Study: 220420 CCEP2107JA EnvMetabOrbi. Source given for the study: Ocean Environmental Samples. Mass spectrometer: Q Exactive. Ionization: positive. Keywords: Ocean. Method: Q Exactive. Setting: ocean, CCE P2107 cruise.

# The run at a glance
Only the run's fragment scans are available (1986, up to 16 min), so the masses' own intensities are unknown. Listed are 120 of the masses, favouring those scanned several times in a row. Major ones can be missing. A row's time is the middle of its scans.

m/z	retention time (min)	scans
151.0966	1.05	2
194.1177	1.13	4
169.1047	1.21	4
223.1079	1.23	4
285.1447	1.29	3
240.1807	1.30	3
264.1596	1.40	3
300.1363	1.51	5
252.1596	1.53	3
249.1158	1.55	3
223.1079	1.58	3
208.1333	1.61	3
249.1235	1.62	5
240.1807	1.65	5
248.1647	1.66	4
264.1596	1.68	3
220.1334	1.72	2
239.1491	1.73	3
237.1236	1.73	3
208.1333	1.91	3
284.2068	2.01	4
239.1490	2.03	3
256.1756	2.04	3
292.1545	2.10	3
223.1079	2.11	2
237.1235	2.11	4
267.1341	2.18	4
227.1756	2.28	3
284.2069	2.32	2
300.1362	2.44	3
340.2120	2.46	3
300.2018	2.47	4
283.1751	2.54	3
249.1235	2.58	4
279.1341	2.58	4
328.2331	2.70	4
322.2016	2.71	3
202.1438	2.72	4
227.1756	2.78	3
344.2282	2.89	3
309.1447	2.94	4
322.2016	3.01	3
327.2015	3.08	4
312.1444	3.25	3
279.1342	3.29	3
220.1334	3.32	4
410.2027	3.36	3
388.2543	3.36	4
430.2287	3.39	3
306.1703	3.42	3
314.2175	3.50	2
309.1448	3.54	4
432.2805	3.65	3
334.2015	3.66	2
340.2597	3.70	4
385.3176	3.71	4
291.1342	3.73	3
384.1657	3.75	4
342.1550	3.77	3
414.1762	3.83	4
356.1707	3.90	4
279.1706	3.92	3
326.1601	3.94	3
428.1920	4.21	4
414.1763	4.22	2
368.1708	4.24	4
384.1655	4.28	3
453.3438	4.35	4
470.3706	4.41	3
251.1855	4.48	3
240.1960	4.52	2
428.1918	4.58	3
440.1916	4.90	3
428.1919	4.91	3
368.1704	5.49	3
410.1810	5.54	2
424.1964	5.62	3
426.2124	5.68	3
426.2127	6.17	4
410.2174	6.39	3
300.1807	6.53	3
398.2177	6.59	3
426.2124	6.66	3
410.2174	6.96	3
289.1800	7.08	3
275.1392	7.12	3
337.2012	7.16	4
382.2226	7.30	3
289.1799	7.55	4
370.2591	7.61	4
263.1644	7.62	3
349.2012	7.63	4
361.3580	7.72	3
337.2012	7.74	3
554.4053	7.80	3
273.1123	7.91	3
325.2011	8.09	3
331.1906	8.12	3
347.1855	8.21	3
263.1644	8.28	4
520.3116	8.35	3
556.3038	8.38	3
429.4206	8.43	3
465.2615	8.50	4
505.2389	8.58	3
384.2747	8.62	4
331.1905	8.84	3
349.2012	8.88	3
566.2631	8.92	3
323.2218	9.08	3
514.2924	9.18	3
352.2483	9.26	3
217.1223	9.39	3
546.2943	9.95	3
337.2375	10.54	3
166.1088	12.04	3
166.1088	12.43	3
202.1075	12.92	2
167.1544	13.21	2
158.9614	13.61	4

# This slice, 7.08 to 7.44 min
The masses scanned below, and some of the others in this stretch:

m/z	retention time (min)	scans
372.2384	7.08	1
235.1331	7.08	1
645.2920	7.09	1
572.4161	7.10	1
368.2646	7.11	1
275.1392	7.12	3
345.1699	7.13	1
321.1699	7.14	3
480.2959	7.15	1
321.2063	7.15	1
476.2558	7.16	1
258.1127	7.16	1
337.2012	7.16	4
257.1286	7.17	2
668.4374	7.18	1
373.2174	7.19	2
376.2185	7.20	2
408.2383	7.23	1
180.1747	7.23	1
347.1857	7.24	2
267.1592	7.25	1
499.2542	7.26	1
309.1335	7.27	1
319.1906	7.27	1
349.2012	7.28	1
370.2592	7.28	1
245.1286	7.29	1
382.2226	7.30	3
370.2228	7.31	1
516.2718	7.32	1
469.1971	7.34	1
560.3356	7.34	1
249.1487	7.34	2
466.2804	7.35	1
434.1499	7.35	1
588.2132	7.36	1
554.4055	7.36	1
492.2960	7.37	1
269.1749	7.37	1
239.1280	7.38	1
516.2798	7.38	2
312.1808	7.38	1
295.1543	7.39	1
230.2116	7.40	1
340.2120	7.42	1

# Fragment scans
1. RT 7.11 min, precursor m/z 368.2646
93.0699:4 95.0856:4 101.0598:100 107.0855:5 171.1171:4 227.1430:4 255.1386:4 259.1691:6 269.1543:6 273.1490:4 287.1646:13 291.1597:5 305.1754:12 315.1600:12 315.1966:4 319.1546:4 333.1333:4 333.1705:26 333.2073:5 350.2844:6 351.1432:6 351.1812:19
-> Likely formula C17H34O7 ([M+NH4]+, ion C17H38NO7+).
Peaks:
  93.0699 C7H9+
  95.0856 C7H11+
  101.0598 C5H9O2+
  107.0855 C8H11+

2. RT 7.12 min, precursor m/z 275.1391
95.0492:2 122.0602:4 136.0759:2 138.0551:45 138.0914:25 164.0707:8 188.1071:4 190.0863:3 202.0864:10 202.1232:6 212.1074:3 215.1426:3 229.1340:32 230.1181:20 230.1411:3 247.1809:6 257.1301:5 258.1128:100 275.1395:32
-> Likely formula C15H18N2O3 ([M+H]+, ion C15H19N2O3+).
Peaks:
  138.0551 C7H8NO2+ (loss of C8H11NO)
  138.0914 C8H12NO+ (loss of C7H7NO2)
  164.0707 C9H10NO2+ (loss of C6H9NO)
  202.0864 C12H12NO2+ (loss of C3H7NO)
  202.1232 C13H16NO+ (loss of C2H3NO2)
  229.1340 C14H17N2O+ (loss of CH2O2)
  230.1181 C14H16NO2+ (loss of CH3NO)
  258.1128 C15H16NO3+ (loss of NH3)
  275.1395 C15H19N2O3+ (precursor)

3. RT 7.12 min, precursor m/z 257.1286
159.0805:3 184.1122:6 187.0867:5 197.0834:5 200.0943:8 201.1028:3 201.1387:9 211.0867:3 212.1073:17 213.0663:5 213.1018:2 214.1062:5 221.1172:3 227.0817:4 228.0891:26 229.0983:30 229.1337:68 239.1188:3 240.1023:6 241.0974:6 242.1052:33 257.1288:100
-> Appears at about the same time as scan 2, and together they fit one molecule, C15H18N2O3, as [M+H]+ there and [M+H-H2O]+ here. That would make the ion C15H17N2O2+.
Peaks:
  159.0805 C11H11O+ (loss of C4H6N2O)
  184.1122 C13H14N+ (loss of C2H3NO2)
  187.0867 C11H11N2O+ (loss of C4H6O)
  200.0943 C12H12N2O+•
  201.1028 C12H13N2O+ (loss of C3H4O)
  201.1387 C13H17N2+ (loss of C2O2)
  211.0867 C13H11N2O+ (loss of C2H6O)
  212.1073 C14H14NO+ (loss of CH3NO)
  213.0663 C12H9N2O2+ (loss of C3H8)
  227.0817 C13H11N2O2+ (loss of C2H6)
  228.0891 C13H12N2O2+•
  229.0983 C13H13N2O2+ (loss of C2H4)
  229.1337 C14H17N2O+ (loss of CO)
  239.1188 C15H15N2O+ (loss of H2O)
  240.1023 C15H14NO2+ (loss of NH3)
  241.0974 C14H13N2O2+ (loss of CH4)
  242.1052 C14H14N2O2+•
  257.1288 C15H17N2O2+ (precursor)

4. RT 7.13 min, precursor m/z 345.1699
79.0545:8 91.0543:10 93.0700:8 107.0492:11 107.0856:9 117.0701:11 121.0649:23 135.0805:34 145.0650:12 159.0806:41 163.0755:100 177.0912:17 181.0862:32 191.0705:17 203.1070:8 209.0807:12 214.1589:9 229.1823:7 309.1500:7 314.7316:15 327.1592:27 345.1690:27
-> Composition C20H25O5+; not identified further.
Peaks:
  79.0545 C6H7+
  91.0543 C7H7+
  93.0700 C7H9+
  107.0492 C7H7O+
  107.0856 C8H11+
  117.0701 C9H9+
  121.0649 C8H9O+
  135.0805 C9H11O+
  145.0650 C10H9O+
  159.0806 C11H11O+ (loss of C9H14O4)
  163.0755 C10H11O2+ (loss of C10H14O3)
  177.0912 C11H13O2+ (loss of C9H12O3)
  181.0862 C10H13O3+ (loss of C10H12O2)
  191.0705 C11H11O3+ (loss of C9H14O2)
  203.1070 C13H15O2+ (loss of C7H10O3)
  209.0807 C11H13O4+ (loss of C9H12O)
  327.1592 C20H23O4+ (loss of H2O)
  345.1690 C20H25O5+ (precursor)

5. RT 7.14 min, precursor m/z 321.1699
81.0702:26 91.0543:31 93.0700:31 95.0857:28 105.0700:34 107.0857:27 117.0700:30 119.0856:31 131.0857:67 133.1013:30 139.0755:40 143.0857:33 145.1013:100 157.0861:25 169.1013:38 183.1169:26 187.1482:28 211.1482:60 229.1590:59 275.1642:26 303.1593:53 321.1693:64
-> Composition C18H25O5+; not identified further.
Peaks:
  81.0702 C6H9+
  91.0543 C7H7+
  93.0700 C7H9+
  95.0857 C7H11+
  105.0700 C8H9+
  107.0857 C8H11+
  117.0700 C9H9+
  119.0856 C9H11+
  131.0857 C10H11+ (loss of C8H14O5)
  139.0755 C8H11O2+ (loss of C10H14O3)
  143.0857 C11H11+ (loss of C7H14O5)
  157.0861 C8H13O3+ (loss of C10H12O2)
  169.1013 C13H13+ (loss of C5H12O5)
  183.1169 C14H15+ (loss of C4H10O5)
  187.1482 C14H19+ (loss of C4H6O5)
  211.1482 C16H19+ (loss of C2H6O5)
  229.1590 C16H21O+ (loss of C2H4O4)
  275.1642 C17H23O3+ (loss of CH2O2)
  303.1593 C18H23O4+ (loss of H2O)
  321.1693 C18H25O5+ (precursor)

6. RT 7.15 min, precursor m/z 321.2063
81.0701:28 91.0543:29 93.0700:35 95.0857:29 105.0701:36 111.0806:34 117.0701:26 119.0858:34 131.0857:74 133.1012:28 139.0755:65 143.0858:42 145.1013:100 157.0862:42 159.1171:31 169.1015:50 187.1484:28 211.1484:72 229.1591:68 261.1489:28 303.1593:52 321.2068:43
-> Composition C19H29O4+; not identified further.
Peaks:
  81.0701 C6H9+
  91.0543 C7H7+
  93.0700 C7H9+
  95.0857 C7H11+
  105.0701 C8H9+
  111.0806 C7H11O+
  117.0701 C9H9+
  119.0858 C9H11+
  131.0857 C10H11+ (loss of C9H18O4)
  139.0755 C8H11O2+ (loss of C11H18O2)
  143.0858 C11H11+ (loss of C8H18O4)
  157.0862 C8H13O3+ (loss of C11H16O)
  159.1171 C12H15+ (loss of C7H14O4)
  169.1015 C13H13+
  187.1484 C14H19+ (loss of C5H10O4)
  211.1484 C16H19+
  229.1591 C16H21O+ (loss of C3H8O3)
  261.1489 C16H21O3+ (loss of C3H8O)
  321.2068 C19H29O4+ (precursor)

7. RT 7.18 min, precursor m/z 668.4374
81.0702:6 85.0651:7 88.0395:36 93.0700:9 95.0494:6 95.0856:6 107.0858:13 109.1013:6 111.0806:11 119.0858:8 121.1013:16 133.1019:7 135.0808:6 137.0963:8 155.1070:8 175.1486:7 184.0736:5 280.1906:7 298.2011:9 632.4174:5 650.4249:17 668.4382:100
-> Composition C36H62NO10+; not identified further.
Peaks:
  81.0702 C6H9+
  85.0651 C5H9O+
  88.0395 C3H6NO2+
  93.0700 C7H9+
  95.0494 C6H7O+
  95.0856 C7H11+
  107.0858 C8H11+
  109.1013 C8H13+
  111.0806 C7H11O+
  119.0858 C9H11+
  135.0808 C9H11O+
  137.0963 C9H13O+
  155.1070 C9H15O2+
  175.1486 C13H19+
  280.1906 C16H26NO3+
  298.2011 C16H28NO4+
  632.4174 C36H58NO8+ (loss of 2 H2O)
  668.4382 C36H62NO10+ (precursor)

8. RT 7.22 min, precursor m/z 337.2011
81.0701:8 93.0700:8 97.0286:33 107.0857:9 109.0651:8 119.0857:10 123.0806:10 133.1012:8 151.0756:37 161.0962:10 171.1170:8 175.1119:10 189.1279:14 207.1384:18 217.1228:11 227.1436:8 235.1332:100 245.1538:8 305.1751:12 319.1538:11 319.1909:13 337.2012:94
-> Composition C19H29O5+; not identified further.
Peaks:
  81.0701 C6H9+
  93.0700 C7H9+
  97.0286 C5H5O2+
  107.0857 C8H11+
  109.0651 C7H9O+
  119.0857 C9H11+
  123.0806 C8H11O+
  151.0756 C9H11O2+ (loss of C10H18O3)
  161.0962 C11H13O+ (loss of C8H16O4)
  171.1170 C13H15+ (loss of C6H14O5)
  175.1119 C12H15O+ (loss of C7H14O4)
  189.1279 C13H17O+ (loss of C6H12O4)
  207.1384 C13H19O2+ (loss of C6H10O3)
  217.1228 C14H17O2+ (loss of C5H12O3)
  227.1436 C16H19O+
  235.1332 C14H19O3+ (loss of C5H10O2)
  245.1538 C16H21O2+ (loss of C3H8O3)
  305.1751 C18H25O4+ (loss of CH4O)
  319.1909 C19H27O4+ (loss of H2O)
  337.2012 C19H29O5+ (precursor)

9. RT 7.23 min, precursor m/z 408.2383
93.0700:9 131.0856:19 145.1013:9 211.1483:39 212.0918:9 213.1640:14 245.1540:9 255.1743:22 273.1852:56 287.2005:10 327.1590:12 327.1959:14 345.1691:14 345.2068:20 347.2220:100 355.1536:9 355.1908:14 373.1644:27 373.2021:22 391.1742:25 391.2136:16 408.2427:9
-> Likely formula C22H30O6 ([M+NH4]+, ion C22H34NO6+).
Peaks:
  93.0700 C7H9+
  131.0856 C10H11+
  211.1483 C16H19+ (loss of C6H15NO6)
  212.0918 C10H14NO4+ (loss of C12H20O2)
  213.1640 C16H21+ (loss of C6H13NO6)
  245.1540 C16H21O2+ (loss of C6H13NO4)
  255.1743 C18H23O+ (loss of C4H11NO5)
  273.1852 C18H25O2+ (loss of C4H9NO4)
  287.2005 C19H27O2+ (loss of C3H7NO4)
  327.1590 C20H23O4+
  327.1959 C21H27O3+
  345.1691 C20H25O5+
  345.2068 C21H29O4+ (loss of CH5NO2)
  347.2220 C21H31O4+ (loss of CH3NO2)
  355.1908 C22H27O4+ (loss of 2 H2O + NH3)
  373.2021 C22H29O5+ (loss of H2O + NH3)
  408.2427 C22H34NO6+ (precursor)

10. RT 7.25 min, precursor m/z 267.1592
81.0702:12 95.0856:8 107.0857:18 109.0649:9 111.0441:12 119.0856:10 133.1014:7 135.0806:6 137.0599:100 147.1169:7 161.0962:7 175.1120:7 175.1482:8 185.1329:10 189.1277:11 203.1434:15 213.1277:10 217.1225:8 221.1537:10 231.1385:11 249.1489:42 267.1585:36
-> Composition C15H23O4+; not identified further.
Peaks:
  81.0702 C6H9+ (loss of C9H14O4)
  95.0856 C7H11+ (loss of C8H12O4)
  107.0857 C8H11+ (loss of C7H12O4)
  109.0649 C7H9O+ (loss of C8H14O3)
  111.0441 C6H7O2+ (loss of C9H16O2)
  119.0856 C9H11+ (loss of C6H12O4)
  135.0806 C9H11O+ (loss of C6H12O3)
  137.0599 C8H9O2+ (loss of C7H14O2)
  147.1169 C11H15+ (loss of C4H8O4)
  161.0962 C11H13O+ (loss of C4H10O3)
  175.1120 C12H15O+ (loss of C3H8O3)
  175.1482 C13H19+ (loss of C2H4O4)
  185.1329 C14H17+
  189.1277 C13H17O+ (loss of C2H6O3)
  203.1434 C14H19O+ (loss of CH2O2 + H2O)
  213.1277 C15H17O+ (loss of 3 H2O)
  217.1225 C14H17O2+
  221.1537 C14H21O2+ (loss of CH2O2)
  231.1385 C15H19O2+ (loss of 2 H2O)
  249.1489 C15H21O3+ (loss of H2O)
  267.1585 C15H23O4+ (precursor)

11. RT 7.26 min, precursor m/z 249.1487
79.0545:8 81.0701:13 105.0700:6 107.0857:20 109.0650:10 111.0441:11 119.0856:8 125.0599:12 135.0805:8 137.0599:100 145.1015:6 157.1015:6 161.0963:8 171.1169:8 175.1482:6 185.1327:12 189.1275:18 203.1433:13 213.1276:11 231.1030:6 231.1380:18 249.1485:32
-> Composition C15H21O3+; not identified further.
Peaks:
  79.0545 C6H7+ (loss of C9H14O3)
  81.0701 C6H9+ (loss of C9H12O3)
  105.0700 C8H9+ (loss of C7H12O3)
  107.0857 C8H11+ (loss of C7H10O3)
  109.0650 C7H9O+ (loss of C8H12O2)
  111.0441 C6H7O2+ (loss of C9H14O)
  119.0856 C9H11+ (loss of C6H10O3)
  125.0599 C7H9O2+ (loss of C8H12O)
  135.0805 C9H11O+ (loss of C6H10O2)
  137.0599 C8H9O2+ (loss of C7H12O)
  157.1015 C12H13+ (loss of C3H8O3)
  161.0963 C11H13O+ (loss of C4H8O2)
  171.1169 C13H15+ (loss of C2H6O3)
  175.1482 C13H19+ (loss of C2H2O3)
  185.1327 C14H17+ (loss of CH2O2 + H2O)
  189.1275 C13H17O+ (loss of C2H4O2)
  203.1433 C14H19O+ (loss of CH2O2)
  213.1276 C15H17O+ (loss of 2 H2O)
  231.1380 C15H19O2+ (loss of H2O)
  249.1485 C15H21O3+ (precursor)

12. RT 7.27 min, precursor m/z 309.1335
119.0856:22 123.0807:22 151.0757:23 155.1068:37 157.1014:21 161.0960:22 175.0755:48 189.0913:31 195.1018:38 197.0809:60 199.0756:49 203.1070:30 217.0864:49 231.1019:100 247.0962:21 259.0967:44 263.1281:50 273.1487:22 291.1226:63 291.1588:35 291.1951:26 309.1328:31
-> Likely formula C16H20O6 ([M+H]+, ion C16H21O6+).
Peaks:
  119.0856 C9H11+ (loss of C7H10O6)
  123.0807 C8H11O+ (loss of C8H10O5)
  151.0757 C9H11O2+ (loss of C7H10O4)
  155.1068 C9H15O2+ (loss of C7H6O4)
  157.1014 C12H13+ (loss of C4H8O6)
  161.0960 C11H13O+ (loss of C5H8O5)
  175.0755 C11H11O2+ (loss of C5H10O4)
  189.0913 C12H13O2+ (loss of C4H8O4)
  195.1018 C11H15O3+ (loss of C5H6O3)
  197.0809 C10H13O4+ (loss of C6H8O2)
  199.0756 C13H11O2+
  203.1070 C13H15O2+ (loss of C3H6O4)
  217.0864 C13H13O3+ (loss of C3H8O3)
  231.1019 C14H15O3+ (loss of C2H6O3)
  247.0962 C14H15O4+ (loss of C2H6O2)
  259.0967 C15H15O4+
  263.1281 C15H19O4+ (loss of CH2O2)
  291.1226 C16H19O5+ (loss of H2O)
  309.1328 C16H21O6+ (precursor)

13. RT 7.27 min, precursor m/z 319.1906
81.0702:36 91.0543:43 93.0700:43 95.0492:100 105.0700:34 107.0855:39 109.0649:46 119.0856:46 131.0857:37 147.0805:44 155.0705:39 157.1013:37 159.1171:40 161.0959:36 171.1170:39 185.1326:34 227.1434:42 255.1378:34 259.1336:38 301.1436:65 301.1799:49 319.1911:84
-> Composition C19H27O4+; not identified further.
Peaks:
  81.0702 C6H9+
  91.0543 C7H7+
  93.0700 C7H9+
  95.0492 C6H7O+
  105.0700 C8H9+
  107.0855 C8H11+
  109.0649 C7H9O+
  119.0856 C9H11+
  131.0857 C10H11+ (loss of C9H16O4)
  147.0805 C10H11O+ (loss of C9H16O3)
  155.0705 C8H11O3+ (loss of C11H16O)
  157.1013 C12H13+ (loss of C7H14O4)
  159.1171 C12H15+ (loss of C7H12O4)
  161.0959 C11H13O+ (loss of C8H14O3)
  171.1170 C13H15+ (loss of C6H12O4)
  185.1326 C14H17+ (loss of C5H10O4)
  227.1434 C16H19O+ (loss of C3H8O3)
  255.1378 C17H19O2+
  259.1336 C16H19O3+ (loss of C3H8O)
  301.1799 C19H25O3+ (loss of H2O)
  319.1911 C19H27O4+ (precursor)

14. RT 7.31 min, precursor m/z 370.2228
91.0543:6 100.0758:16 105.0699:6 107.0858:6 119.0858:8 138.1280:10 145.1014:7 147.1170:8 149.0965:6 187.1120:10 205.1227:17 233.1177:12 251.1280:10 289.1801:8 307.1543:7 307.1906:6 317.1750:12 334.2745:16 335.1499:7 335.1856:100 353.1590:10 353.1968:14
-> Likely formula C19H28O6 ([M+NH4]+, ion C19H32NO6+).
Peaks:
  91.0543 C7H7+
  105.0699 C8H9+
  107.0858 C8H11+
  119.0858 C9H11+
  147.1170 C11H15+
  149.0965 C10H13O+
  187.1120 C13H15O+
  205.1227 C13H17O2+ (loss of C6H15NO4)
  251.1280 C14H19O4+ (loss of C5H13NO2)
  289.1801 C18H25O3+
  307.1543 C17H23O5+
  307.1906 C18H27O4+ (loss of CH5NO2)
  317.1750 C19H25O4+ (loss of 2 H2O + NH3)
  335.1856 C19H27O5+ (loss of H2O + NH3)
  353.1968 C19H29O6+ (loss of NH3)

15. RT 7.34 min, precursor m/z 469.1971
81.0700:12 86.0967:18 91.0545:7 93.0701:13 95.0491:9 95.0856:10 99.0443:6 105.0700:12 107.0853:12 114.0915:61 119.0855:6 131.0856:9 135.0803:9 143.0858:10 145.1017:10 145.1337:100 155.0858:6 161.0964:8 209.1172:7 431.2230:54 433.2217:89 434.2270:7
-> Precursor loses HCl to 433.2217. Candidate ion formulas, none certain: C23H29ClF3N4O+ 0.58; C21H26ClN10O+ 0.17. If right, neutral C23H28ClF3N4O, [M+H]+. If C23H29ClF3N4O+: fragment formulas: 433.2217 C23H28F3N4O+, 209.1172 C7H18ClN4O+, 161.0964 C11H13O+, 155.0858 C12H11+, 145.1337 C7H17N2O+, 143.0858 C11H11+, 135.0803 C9H11O+, 131.0856 C10H11+, 119.0855 C9H11+, 114.0915 C6H12NO+, 107.0853 C8H11+, 105.0700 C8H9+, 95.0856 C7H11+, 95.0491 C6H7O+, 93.0701 C7H9+, 86.0967 C5H12N+, 81.0700 C6H9+. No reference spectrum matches.

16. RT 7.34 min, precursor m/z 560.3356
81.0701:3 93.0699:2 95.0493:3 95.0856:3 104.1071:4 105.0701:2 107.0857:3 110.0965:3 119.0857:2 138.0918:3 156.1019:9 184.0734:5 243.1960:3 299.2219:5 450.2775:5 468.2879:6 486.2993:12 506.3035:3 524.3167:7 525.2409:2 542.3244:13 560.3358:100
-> Formula C28H50NO8P ([M+H]+), rings plus double bonds: 5. No structure assigned.
Peaks:
  81.0701 C6H9+
  93.0699 C7H9+
  95.0493 C6H7O+
  95.0856 C7H11+
  104.1071 C5H14NO+
  105.0701 C8H9+
  107.0857 C8H11+
  110.0965 C7H12N+
  119.0857 C9H11+
  138.0918 C8H12NO+
  156.1019 C8H14NO2+
  184.0734 C5H15NO4P+
  243.1960 C14H27O3+
  299.2219 C17H31O4+
  450.2775 C25H41NO4P+
  468.2879 C25H43NO5P+ (loss of C3H8O3)
  486.2993 C25H45NO6P+ (loss of C3H6O2)
  506.3035 C28H45NO5P+ (loss of 3 H2O)
  542.3244 C28H49NO7P+ (loss of H2O)
  560.3358 C28H51NO8P+ (precursor)

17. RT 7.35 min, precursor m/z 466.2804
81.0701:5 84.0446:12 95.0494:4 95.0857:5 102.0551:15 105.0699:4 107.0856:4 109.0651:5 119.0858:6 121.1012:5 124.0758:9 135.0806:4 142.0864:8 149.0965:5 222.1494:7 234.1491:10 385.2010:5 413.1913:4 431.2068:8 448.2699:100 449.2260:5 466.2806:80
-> Composition C25H40NO7+; not identified further.
Peaks:
  81.0701 C6H9+
  84.0446 C4H6NO+
  95.0494 C6H7O+
  95.0857 C7H11+
  102.0551 C4H8NO2+
  105.0699 C8H9+
  107.0856 C8H11+
  109.0651 C7H9O+
  119.0858 C9H11+
  124.0758 C7H10NO+
  135.0806 C9H11O+
  142.0864 C7H12NO2+
  149.0965 C10H13O+
  222.1494 C13H20NO2+
  234.1491 C14H20NO2+
  385.2010 C23H29O5+
  448.2699 C25H38NO6+ (loss of H2O)
  466.2806 C25H40NO7+ (precursor)

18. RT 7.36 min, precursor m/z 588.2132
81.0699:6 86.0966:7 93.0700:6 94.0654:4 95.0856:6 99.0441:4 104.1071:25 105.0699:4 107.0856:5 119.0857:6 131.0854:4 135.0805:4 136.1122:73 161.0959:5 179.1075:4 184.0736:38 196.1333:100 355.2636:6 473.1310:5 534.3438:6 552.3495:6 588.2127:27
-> Small ions: 136.1122 C9H14N+, 119.0857 C9H11+, 104.1071 C5H14NO+, 95.0856 C7H11+, 93.0700 C7H9+, 86.0966 C5H12N+, 81.0699 C6H9+. Formula: undetermined. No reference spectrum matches.

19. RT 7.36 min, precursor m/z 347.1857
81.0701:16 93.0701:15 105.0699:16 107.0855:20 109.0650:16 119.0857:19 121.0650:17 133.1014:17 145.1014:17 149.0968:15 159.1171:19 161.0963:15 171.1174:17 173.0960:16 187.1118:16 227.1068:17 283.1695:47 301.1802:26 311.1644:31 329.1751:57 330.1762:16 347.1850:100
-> Composition C20H27O5+; not identified further.
Peaks:
  81.0701 C6H9+
  93.0701 C7H9+
  105.0699 C8H9+
  107.0855 C8H11+
  109.0650 C7H9O+
  119.0857 C9H11+
  121.0650 C8H9O+
  149.0968 C10H13O+ (loss of C10H14O4)
  159.1171 C12H15+ (loss of C8H12O5)
  161.0963 C11H13O+ (loss of C9H14O4)
  171.1174 C13H15+ (loss of C7H12O5)
  173.0960 C12H13O+ (loss of C8H14O4)
  187.1118 C13H15O+ (loss of C7H12O4)
  227.1068 C15H15O2+ (loss of C5H12O3)
  283.1695 C19H23O2+ (loss of CH2O2 + H2O)
  301.1802 C19H25O3+ (loss of CH2O2)
  311.1644 C20H23O3+ (loss of 2 H2O)
  329.1751 C20H25O4+ (loss of H2O)
  347.1850 C20H27O5+ (precursor)

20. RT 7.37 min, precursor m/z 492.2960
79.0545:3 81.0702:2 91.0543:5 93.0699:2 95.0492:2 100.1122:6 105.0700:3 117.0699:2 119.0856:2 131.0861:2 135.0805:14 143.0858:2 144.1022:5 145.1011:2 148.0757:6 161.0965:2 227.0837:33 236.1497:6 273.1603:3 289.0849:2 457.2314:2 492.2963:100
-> Ion formula probably C27H42NO7+.
Peaks:
  79.0545 C6H7+
  81.0702 C6H9+
  91.0543 C7H7+
  93.0699 C7H9+
  95.0492 C6H7O+
  100.1122 C6H14N+
  105.0700 C8H9+
  117.0699 C9H9+
  119.0856 C9H11+
  131.0861 C10H11+
  135.0805 C9H11O+
  143.0858 C11H11+
  144.1022 C7H14NO2+
  148.0757 C9H10NO+
  161.0965 C11H13O+
  236.1497 C10H22NO5+
  492.2963 C27H42NO7+ (precursor)

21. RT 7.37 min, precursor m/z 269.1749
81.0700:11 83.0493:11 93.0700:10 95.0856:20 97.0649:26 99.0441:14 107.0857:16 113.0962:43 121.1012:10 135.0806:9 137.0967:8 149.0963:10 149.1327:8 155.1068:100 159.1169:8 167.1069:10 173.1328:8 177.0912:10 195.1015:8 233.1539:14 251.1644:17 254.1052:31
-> Likely formula C15H24O4 ([M+H]+, ion C15H25O4+).
Peaks:
  81.0700 C6H9+ (loss of C9H16O4)
  83.0493 C5H7O+ (loss of C10H18O3)
  93.0700 C7H9+ (loss of C8H16O4)
  95.0856 C7H11+ (loss of C8H14O4)
  97.0649 C6H9O+ (loss of C9H16O3)
  99.0441 C5H7O2+ (loss of C10H18O2)
  107.0857 C8H11+ (loss of C7H14O4)
  113.0962 C7H13O+ (loss of C8H12O3)
  135.0806 C9H11O+ (loss of C6H14O3)
  137.0967 C9H13O+ (loss of C6H12O3)
  149.0963 C10H13O+ (loss of C5H12O3)
  149.1327 C11H17+ (loss of C4H8O4)
  155.1068 C9H15O2+ (loss of C6H10O2)
  159.1169 C12H15+
  167.1069 C10H15O2+ (loss of C5H10O2)
  173.1328 C13H17+
  195.1015 C11H15O3+ (loss of C4H10O)
  233.1539 C15H21O2+ (loss of 2 H2O)
  251.1644 C15H23O3+ (loss of H2O)

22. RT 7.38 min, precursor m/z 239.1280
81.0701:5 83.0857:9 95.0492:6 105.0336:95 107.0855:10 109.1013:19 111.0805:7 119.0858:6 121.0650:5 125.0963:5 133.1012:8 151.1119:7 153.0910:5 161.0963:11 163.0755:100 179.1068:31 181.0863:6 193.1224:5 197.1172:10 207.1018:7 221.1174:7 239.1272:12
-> Likely formula C13H18O4 ([M+H]+, ion C13H19O4+). Class: Benzene and substituted derivatives.
Peaks:
  81.0701 C6H9+ (loss of C7H10O4)
  83.0857 C6H11+ (loss of C7H8O4)
  95.0492 C6H7O+ (loss of C7H12O3)
  105.0336 C7H5O+ (loss of C6H14O3)
  107.0855 C8H11+ (loss of C5H8O4)
  109.1013 C8H13+ (loss of C5H6O4)
  111.0805 C7H11O+ (loss of C6H8O3)
  119.0858 C9H11+ (loss of C4H8O4)
  121.0650 C8H9O+ (loss of C5H10O3)
  125.0963 C8H13O+ (loss of C5H6O3)
  151.1119 C10H15O+ (loss of C3H4O3)
  153.0910 C9H13O2+ (loss of C4H6O2)
  161.0963 C11H13O+ (loss of C2H6O3)
  163.0755 C10H11O2+ (loss of C3H8O2)
  179.1068 C11H15O2+ (loss of C2H4O2)
  181.0863 C10H13O3+ (loss of C3H6O)
  193.1224 C12H17O2+ (loss of CH2O2)
  197.1172 C11H17O3+ (loss of C2H2O)
  207.1018 C12H15O3+ (loss of CH4O)
  221.1174 C13H17O3+ (loss of H2O)
  239.1272 C13H19O4+ (precursor)

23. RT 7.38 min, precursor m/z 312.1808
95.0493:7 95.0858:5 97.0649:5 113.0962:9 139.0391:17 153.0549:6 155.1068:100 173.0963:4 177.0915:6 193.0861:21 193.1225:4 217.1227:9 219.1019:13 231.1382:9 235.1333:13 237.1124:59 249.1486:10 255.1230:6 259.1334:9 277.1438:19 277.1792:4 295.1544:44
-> Likely formula C16H22O5 ([M+NH4]+, ion C16H26NO5+).
Peaks:
  95.0493 C6H7O+
  95.0858 C7H11+
  97.0649 C6H9O+
  113.0962 C7H13O+ (loss of C9H13NO4)
  139.0391 C7H7O3+ (loss of C9H19NO2)
  153.0549 C8H9O3+ (loss of C8H17NO2)
  155.1068 C9H15O2+ (loss of C7H11NO3)
  177.0915 C11H13O2+ (loss of C5H13NO3)
  193.0861 C11H13O3+ (loss of C5H13NO2)
  217.1227 C14H17O2+
  219.1019 C13H15O3+
  231.1382 C15H19O2+
  235.1333 C14H19O3+ (loss of C2H7NO2)
  237.1124 C13H17O4+ (loss of C3H9NO)
  249.1486 C15H21O3+ (loss of CH5NO2)
  255.1230 C13H19O5+ (loss of C3H7N)
  259.1334 C16H19O3+ (loss of 2 H2O + NH3)
  277.1438 C16H21O4+ (loss of H2O + NH3)
  295.1544 C16H23O5+ (loss of NH3)

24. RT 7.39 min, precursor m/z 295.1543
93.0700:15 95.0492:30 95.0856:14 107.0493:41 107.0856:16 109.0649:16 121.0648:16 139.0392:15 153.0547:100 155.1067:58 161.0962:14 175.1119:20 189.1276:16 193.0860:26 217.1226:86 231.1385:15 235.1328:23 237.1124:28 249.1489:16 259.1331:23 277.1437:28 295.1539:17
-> Comes out with scan 23, and the two masses fit one molecule, C16H22O5, as [M+NH4]+ there and [M+H]+ here. That would make the ion C16H23O5+.
Peaks:
  93.0700 C7H9+
  95.0492 C6H7O+
  95.0856 C7H11+
  107.0493 C7H7O+ (loss of C9H16O4)
  107.0856 C8H11+ (loss of C8H12O5)
  109.0649 C7H9O+ (loss of C9H14O4)
  121.0648 C8H9O+ (loss of C8H14O4)
  139.0392 C7H7O3+ (loss of C9H16O2)
  153.0547 C8H9O3+ (loss of C8H14O2)
  155.1067 C9H15O2+ (loss of C7H8O3)
  161.0962 C11H13O+ (loss of C5H10O4)
  175.1119 C12H15O+ (loss of C4H8O4)
  189.1276 C13H17O+ (loss of C3H6O4)
  193.0860 C11H13O3+ (loss of C5H10O2)
  217.1226 C14H17O2+ (loss of C2H6O3)
  231.1385 C15H19O2+ (loss of CH2O2 + H2O)
  235.1328 C14H19O3+ (loss of C2H4O2)
  237.1124 C13H17O4+ (loss of C3H6O)
  249.1489 C15H21O3+ (loss of CH2O2)
  259.1331 C16H19O3+ (loss of 2 H2O)
  277.1437 C16H21O4+ (loss of H2O)
  295.1539 C16H23O5+ (precursor)

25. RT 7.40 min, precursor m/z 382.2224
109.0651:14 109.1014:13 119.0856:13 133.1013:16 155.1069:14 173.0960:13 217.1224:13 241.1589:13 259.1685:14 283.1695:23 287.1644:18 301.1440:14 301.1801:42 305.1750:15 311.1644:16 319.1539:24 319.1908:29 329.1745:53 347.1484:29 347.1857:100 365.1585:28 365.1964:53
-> Likely formula C20H28O6 ([M+NH4]+, ion C20H32NO6+).
Peaks:
  109.0651 C7H9O+
  109.1014 C8H13+
  119.0856 C9H11+
  155.1069 C9H15O2+
  173.0960 C12H13O+
  217.1224 C14H17O2+ (loss of C6H15NO4)
  241.1589 C17H21O+
  283.1695 C19H23O2+
  287.1644 C18H23O3+
  301.1440 C18H21O4+
  301.1801 C19H25O3+
  305.1750 C18H25O4+ (loss of C2H7NO2)
  311.1644 C20H23O3+
  319.1539 C18H23O5+
  319.1908 C19H27O4+ (loss of CH5NO2)
  329.1745 C20H25O4+ (loss of 2 H2O + NH3)
  347.1857 C20H27O5+ (loss of H2O + NH3)
  365.1964 C20H29O6+ (loss of NH3)

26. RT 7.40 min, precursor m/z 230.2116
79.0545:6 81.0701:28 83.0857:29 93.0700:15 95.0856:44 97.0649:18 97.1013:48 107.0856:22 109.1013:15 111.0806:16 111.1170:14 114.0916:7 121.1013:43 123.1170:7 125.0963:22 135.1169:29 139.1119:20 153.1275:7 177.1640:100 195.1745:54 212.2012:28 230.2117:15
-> Composition C13H28NO2+; not identified further. Class: Fatty Acyls.
Peaks:
  79.0545 C6H7+
  81.0701 C6H9+
  83.0857 C6H11+ (loss of C7H17NO2)
  93.0700 C7H9+
  95.0856 C7H11+
  97.0649 C6H9O+
  97.1013 C7H13+ (loss of C6H15NO2)
  107.0856 C8H11+
  109.1013 C8H13+
  111.0806 C7H11O+
  111.1170 C8H15+ (loss of C5H13NO2)
  114.0916 C6H12NO+ (loss of C7H16O)
  123.1170 C9H15+
  125.0963 C8H13O+
  135.1169 C10H15+
  153.1275 C10H17O+
  177.1640 C13H21+ (loss of 2 H2O + NH3)
  195.1745 C13H23O+ (loss of H2O + NH3)
  212.2012 C13H26NO+ (loss of H2O)
  230.2117 C13H28NO2+ (precursor)

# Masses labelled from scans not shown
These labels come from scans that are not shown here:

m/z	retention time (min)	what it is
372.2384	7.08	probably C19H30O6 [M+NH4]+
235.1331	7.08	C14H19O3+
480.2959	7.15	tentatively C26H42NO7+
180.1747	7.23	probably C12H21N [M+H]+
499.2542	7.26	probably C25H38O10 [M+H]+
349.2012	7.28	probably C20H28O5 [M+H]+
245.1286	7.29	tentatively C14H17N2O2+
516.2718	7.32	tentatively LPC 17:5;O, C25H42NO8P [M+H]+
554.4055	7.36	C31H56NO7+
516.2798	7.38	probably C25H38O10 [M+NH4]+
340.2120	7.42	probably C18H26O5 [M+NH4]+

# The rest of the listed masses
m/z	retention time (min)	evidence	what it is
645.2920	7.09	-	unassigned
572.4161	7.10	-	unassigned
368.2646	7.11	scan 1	probably C17H34O7 [M+NH4]+
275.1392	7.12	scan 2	probably C15H18N2O3 [M+H]+
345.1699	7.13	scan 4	C20H25O5+
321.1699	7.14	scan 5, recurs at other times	C18H25O5+ (perhaps background, or a peak's tail)
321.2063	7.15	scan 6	C19H29O4+
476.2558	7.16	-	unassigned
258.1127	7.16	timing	probably [M+H-NH3]+ of the molecule that gives 275.1392 (C15H18N2O3)
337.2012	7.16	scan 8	C19H29O5+
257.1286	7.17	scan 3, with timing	probably [M+H-H2O]+ of the molecule that gives 275.1392 (C15H18N2O3)
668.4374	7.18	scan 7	C36H62NO10+
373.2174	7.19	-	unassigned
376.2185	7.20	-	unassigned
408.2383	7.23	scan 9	probably C22H30O6 [M+NH4]+
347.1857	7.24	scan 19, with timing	probably [M+H-H2O]+ of the molecule that gives 382.2226 (C20H28O6)
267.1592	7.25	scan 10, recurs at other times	C15H23O4+ (perhaps background, or a peak's tail)
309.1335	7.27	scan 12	probably C16H20O6 [M+H]+
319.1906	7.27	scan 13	C19H27O4+
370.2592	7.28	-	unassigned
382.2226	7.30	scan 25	probably C20H28O6 [M+NH4]+
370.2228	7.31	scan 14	probably C19H28O6 [M+NH4]+
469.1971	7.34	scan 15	unassigned
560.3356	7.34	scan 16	probably C28H50NO8P [M+H]+
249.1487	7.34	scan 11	C15H21O3+
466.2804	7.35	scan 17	C25H40NO7+
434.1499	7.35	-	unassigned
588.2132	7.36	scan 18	unassigned
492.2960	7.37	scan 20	tentatively C27H42NO7+
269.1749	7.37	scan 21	probably C15H24O4 [M+H]+
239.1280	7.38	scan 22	probably C13H18O4 [M+H]+
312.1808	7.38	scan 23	probably C16H22O5 [M+NH4]+
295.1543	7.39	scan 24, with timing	probably [M+H]+ of the molecule that gives 312.1808 (C16H22O5)
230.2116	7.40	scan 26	C13H28NO2+

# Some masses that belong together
- At 7.12 min, 3 masses probably come from one molecule, C15H18N2O3: 275.1392 [M+H]+, 257.1286 [M+H-H2O]+ and 258.1127 [M+H-NH3]+.
- At 7.30 min, 2 masses probably come from one molecule, C20H28O6: 382.2226 [M+NH4]+ and 347.1857 [M+H-H2O]+.
- At 7.38 min, 2 masses probably come from one molecule, C16H22O5: 312.1808 [M+NH4]+ and 295.1543 [M+H]+.